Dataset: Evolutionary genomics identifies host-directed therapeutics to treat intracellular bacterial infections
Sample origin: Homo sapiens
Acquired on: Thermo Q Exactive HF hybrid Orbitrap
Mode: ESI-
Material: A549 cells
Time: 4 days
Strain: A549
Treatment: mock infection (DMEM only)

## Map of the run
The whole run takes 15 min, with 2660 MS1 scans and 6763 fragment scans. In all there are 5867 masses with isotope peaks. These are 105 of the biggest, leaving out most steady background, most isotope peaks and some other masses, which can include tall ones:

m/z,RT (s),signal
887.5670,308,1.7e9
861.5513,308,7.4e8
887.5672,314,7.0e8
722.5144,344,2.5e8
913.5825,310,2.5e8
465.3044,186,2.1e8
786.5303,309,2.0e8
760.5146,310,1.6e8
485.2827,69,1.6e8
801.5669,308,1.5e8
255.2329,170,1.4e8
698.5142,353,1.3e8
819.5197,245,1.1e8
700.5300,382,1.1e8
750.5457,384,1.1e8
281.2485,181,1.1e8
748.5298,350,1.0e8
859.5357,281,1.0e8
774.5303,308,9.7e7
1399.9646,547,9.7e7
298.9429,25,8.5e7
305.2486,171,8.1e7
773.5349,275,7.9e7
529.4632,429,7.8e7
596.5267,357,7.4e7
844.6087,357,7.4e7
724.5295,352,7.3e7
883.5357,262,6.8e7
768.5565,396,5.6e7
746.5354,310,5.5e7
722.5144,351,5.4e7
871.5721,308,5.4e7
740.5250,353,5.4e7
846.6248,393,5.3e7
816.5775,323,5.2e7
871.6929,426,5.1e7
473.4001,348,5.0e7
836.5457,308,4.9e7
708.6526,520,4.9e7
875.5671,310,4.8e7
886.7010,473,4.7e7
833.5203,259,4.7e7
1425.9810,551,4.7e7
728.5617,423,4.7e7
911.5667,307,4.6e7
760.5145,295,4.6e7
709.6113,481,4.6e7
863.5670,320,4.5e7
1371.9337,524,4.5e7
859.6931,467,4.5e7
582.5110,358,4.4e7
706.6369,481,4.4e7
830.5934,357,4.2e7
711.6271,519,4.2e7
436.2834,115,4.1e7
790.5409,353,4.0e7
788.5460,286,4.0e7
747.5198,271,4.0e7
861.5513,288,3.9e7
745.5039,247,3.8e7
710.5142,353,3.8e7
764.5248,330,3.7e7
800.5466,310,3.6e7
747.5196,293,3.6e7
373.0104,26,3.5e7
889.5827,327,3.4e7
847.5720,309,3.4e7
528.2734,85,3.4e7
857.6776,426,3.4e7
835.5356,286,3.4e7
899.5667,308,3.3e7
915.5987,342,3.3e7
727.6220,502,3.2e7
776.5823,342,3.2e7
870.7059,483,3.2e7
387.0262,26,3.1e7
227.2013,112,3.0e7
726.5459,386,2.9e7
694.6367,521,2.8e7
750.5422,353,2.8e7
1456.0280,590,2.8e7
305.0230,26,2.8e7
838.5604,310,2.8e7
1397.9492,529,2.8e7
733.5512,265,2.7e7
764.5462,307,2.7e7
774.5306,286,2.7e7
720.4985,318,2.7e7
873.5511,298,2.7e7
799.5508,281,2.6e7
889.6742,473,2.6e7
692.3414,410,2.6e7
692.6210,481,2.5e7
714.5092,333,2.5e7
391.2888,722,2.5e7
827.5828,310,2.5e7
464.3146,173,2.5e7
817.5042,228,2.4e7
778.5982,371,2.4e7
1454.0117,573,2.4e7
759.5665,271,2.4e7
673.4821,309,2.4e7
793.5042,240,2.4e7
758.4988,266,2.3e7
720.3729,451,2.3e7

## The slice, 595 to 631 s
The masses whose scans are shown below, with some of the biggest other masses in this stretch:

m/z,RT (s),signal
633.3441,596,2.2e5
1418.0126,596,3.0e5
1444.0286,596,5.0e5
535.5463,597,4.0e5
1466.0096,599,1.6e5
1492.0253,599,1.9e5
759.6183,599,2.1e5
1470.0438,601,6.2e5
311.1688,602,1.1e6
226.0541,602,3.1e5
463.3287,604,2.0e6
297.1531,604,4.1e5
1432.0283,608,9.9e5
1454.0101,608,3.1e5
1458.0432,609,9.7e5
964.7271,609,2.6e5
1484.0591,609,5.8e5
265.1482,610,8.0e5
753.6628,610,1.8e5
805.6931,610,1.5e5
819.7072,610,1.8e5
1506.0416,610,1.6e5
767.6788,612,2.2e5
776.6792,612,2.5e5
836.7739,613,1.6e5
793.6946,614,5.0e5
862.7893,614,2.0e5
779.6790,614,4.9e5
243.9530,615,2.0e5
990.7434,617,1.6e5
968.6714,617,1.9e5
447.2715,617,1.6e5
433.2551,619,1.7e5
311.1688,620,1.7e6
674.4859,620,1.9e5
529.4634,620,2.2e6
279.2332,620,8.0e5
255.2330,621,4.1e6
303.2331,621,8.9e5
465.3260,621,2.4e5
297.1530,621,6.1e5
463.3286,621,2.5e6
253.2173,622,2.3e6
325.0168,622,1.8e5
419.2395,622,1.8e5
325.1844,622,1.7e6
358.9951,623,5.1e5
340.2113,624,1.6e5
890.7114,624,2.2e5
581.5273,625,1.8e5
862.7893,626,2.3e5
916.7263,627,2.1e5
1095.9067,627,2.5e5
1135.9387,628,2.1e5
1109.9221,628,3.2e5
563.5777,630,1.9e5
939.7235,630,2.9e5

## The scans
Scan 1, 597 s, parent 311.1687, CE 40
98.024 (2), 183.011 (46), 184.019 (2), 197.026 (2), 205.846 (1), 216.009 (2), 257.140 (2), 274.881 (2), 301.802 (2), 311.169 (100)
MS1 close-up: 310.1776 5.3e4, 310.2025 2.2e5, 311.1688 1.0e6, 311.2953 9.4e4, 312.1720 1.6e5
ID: Likely formula C17H28O3S ([M-H]-, ion C17H27O3S-). A better scan would help confirm this.
Candidates for C17H28O3S [M-H]-, with the chance of each:
  29% 4-undecan-3-ylbenzenesulfonic acid, CCCCCCCCC(CC)c1ccc(S(=O)(=O)O)cc1
  9% C11-LAS, CCCCCCC(CCCC)c1ccc(S(=O)(=O)O)cc1
  62% other
Assigned peaks:
  311.169 C17H27O3S- (precursor)
  183.011 C8H7O3S-

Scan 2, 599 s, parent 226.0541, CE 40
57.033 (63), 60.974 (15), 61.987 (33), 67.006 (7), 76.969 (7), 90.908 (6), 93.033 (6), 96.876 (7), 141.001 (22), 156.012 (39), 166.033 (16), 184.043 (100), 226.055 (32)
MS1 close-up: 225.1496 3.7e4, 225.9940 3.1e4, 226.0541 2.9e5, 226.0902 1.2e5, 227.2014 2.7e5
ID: Neutral losses: C2H2O to 184.043, C2H4O2 to 166.033.

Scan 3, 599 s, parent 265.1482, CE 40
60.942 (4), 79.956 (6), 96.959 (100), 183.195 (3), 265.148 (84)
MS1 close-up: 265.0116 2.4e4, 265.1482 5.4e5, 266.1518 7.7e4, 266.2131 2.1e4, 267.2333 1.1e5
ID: Likely formula C12H26O4S ([M-H]-, ion C12H25O4S-).

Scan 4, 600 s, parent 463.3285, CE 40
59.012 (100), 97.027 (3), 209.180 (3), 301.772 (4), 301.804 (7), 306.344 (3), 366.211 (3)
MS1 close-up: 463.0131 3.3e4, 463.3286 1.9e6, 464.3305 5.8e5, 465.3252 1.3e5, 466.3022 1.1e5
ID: Ion formula probably C24H47O8-. A better scan would help confirm this.

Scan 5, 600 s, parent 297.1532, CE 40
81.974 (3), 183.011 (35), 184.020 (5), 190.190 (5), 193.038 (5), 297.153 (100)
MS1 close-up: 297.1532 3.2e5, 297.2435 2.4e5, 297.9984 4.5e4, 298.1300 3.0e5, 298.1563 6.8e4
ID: Likely formula C16H26O3S ([M-H]-, ion C16H25O3S-). Likely class: Benzene and substituted derivatives. A better scan would help confirm this.
Candidates for C16H26O3S [M-H]-, with the chance of each:
  17% 4-decan-3-ylbenzenesulfonic acid, CCCCCCCC(CC)c1ccc(S(=O)(=O)O)cc1
  6% 4-decan-2-ylbenzenesulfonic acid, CCCCCCCCC(C)c1ccc(S(=O)(=O)O)cc1
  4% 4-decylbenzenesulfonic acid, CCCCCCCCCCc1ccc(S(=O)(=O)O)cc1
  4% 4-decan-5-ylbenzenesulfonic acid, CCCCCC(CCCC)c1ccc(S(=O)(=O)O)cc1
  3% C10-LAS, CCCCCCC(CCC)c1ccc(S(=O)(=O)O)cc1
  66% other
Assigned peaks:
  297.153 C16H25O3S- (precursor)
  184.020 C8H8O3S-•
  183.011 C8H7O3S-

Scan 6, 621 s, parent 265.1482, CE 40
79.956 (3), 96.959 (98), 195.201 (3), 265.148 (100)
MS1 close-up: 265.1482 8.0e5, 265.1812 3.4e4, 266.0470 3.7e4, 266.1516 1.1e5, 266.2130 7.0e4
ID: Ion formula probably C12H25O4S-.

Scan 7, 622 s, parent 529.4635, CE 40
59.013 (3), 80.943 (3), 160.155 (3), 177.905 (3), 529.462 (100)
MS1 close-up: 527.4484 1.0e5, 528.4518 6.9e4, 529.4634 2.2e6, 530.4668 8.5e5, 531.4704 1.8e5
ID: Ion formula probably C35H61O3-. A better scan would help confirm this.

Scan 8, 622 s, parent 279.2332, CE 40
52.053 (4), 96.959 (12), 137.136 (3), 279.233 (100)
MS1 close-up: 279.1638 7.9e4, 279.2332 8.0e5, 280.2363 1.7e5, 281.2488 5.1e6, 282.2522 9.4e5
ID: Ion formula probably C18H31O2-.

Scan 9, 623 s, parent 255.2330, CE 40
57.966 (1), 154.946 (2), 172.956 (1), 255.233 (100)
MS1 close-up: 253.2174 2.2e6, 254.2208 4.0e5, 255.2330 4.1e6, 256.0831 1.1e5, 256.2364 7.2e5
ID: Ion formula probably C16H31O2-.

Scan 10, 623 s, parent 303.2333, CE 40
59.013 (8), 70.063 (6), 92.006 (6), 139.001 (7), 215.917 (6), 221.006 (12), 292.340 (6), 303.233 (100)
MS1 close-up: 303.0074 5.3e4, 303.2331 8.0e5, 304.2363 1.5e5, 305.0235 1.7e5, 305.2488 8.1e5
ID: Ion formula probably C20H31O2-. A better scan would help confirm this.

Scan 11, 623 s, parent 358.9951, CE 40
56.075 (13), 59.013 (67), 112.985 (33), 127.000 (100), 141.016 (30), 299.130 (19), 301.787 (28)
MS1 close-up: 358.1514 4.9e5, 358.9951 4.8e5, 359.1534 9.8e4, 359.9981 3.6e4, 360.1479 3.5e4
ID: Likely salt cluster ion: C8H9O8F3Na3-.

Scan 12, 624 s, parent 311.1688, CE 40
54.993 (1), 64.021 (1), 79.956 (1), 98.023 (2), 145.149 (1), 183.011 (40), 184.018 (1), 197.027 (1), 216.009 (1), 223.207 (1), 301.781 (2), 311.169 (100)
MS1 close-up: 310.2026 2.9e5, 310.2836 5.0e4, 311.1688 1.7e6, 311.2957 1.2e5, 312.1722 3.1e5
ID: Tentatively C11-LAS, CCCCCCC(CCCC)c1ccc(S(=O)(=O)O)cc1 or a related isomer (C17H28O3S, [M-H]-). A better scan would help confirm this.
Candidates for C17H28O3S [M-H]-, with the chance of each:
  17% C11-LAS, CCCCCCC(CCCC)c1ccc(S(=O)(=O)O)cc1
  11% 4-undecan-3-ylbenzenesulfonic acid, CCCCCCCCC(CC)c1ccc(S(=O)(=O)O)cc1
  4% 4-undecylbenzenesulfonic acid, CCCCCCCCCCCc1ccc(S(=O)(=O)O)cc1
  68% other
Assigned peaks:
  311.169 C17H27O3S- (precursor)
  183.011 C8H7O3S-

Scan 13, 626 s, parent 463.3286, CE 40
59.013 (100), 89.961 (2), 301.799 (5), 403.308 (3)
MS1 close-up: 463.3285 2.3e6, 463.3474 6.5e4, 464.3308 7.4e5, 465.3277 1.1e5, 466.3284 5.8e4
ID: Ion formula probably C24H47O8-. A better scan would help confirm this.

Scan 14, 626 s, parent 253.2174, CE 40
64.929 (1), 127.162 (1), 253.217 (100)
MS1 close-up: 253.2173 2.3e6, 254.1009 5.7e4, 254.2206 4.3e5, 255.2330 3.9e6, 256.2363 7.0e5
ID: Ion formula probably C16H29O2-. A better scan would help confirm this.

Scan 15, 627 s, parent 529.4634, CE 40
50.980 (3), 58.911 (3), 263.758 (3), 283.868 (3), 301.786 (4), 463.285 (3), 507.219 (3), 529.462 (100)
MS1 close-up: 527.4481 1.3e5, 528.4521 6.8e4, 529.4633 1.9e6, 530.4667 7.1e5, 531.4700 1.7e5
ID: Ion formula probably C35H61O3-. A better scan would help confirm this.

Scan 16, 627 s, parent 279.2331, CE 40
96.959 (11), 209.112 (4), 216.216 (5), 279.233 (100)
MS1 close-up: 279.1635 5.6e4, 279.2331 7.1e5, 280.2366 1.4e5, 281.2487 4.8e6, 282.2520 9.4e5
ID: Ion formula probably C18H31O2-.

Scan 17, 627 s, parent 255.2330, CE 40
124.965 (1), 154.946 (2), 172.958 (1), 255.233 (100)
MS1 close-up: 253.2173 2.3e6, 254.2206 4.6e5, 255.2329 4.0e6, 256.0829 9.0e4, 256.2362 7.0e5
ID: Ion formula probably C16H31O2-. A better scan would help confirm this.

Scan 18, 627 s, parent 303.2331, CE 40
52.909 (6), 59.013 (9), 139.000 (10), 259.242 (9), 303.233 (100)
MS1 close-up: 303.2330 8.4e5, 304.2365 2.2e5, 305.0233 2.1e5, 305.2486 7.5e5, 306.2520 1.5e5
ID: Likely formula C20H32O2 ([M-H]-, ion C20H31O2-).

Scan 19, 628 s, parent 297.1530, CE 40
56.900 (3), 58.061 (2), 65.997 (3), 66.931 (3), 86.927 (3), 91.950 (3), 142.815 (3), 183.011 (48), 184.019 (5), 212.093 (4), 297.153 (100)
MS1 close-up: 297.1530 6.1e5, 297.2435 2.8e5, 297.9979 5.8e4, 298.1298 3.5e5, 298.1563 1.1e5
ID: Reads as metal adduct ion.

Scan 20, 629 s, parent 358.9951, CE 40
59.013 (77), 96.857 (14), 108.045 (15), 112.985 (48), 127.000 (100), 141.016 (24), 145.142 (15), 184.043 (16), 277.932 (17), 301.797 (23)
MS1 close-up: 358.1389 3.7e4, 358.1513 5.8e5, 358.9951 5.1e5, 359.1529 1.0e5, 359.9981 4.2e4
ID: Likely salt cluster ion: C8H9O8F3Na3-.

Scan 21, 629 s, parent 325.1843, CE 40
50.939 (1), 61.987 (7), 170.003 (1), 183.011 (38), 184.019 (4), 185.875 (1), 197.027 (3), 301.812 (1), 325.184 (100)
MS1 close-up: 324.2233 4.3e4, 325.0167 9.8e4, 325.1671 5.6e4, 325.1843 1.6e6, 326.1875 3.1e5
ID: Composition C18H29O3S-; not identified further. A better scan would help confirm this.

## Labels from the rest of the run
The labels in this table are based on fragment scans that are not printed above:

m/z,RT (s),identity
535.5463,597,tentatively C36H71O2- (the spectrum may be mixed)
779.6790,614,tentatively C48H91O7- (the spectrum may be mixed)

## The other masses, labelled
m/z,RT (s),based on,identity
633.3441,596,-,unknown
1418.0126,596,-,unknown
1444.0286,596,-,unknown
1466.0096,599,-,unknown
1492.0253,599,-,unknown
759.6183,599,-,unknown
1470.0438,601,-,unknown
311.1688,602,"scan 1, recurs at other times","probably C17H28O3S [M-H]- (perhaps background, or a peak's tail)"
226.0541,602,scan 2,unknown
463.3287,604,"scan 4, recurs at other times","tentatively C24H47O8- (perhaps background, or a peak's tail)"
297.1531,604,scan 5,probably C16H26O3S [M-H]-
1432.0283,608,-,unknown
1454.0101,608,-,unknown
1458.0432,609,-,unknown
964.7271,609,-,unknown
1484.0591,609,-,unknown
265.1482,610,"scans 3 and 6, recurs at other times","probably C12H26O4S [M-H]- (perhaps background, or a peak's tail)"
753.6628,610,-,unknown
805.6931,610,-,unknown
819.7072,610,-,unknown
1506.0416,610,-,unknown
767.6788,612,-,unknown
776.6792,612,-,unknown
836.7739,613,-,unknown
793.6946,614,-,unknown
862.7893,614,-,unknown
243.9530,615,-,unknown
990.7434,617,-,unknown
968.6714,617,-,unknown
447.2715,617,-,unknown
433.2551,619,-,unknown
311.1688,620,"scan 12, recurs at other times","tentatively C11-LAS or an isomer, C17H28O3S [M-H]-, usually a lab contaminant (perhaps background, or a peak's tail)"
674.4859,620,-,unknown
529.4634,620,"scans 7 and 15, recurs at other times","tentatively C35H61O3- (perhaps background, or a peak's tail)"
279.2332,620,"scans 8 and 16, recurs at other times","tentatively C18H31O2- (perhaps background, or a peak's tail)"
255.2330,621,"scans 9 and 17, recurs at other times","tentatively C16H31O2- (perhaps background, or a peak's tail)"
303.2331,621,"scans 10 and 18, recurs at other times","probably C20H32O2 [M-H]- (perhaps background, or a peak's tail)"
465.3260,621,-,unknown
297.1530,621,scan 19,probably a metal adduct ion
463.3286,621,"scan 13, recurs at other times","tentatively C24H47O8- (perhaps background, or a peak's tail)"
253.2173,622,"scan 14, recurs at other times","tentatively C16H29O2- (perhaps background, or a peak's tail)"
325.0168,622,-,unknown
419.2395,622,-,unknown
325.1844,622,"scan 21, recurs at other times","probably C18H29O3S- (perhaps background, or a peak's tail)"
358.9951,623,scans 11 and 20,probably a salt cluster ion
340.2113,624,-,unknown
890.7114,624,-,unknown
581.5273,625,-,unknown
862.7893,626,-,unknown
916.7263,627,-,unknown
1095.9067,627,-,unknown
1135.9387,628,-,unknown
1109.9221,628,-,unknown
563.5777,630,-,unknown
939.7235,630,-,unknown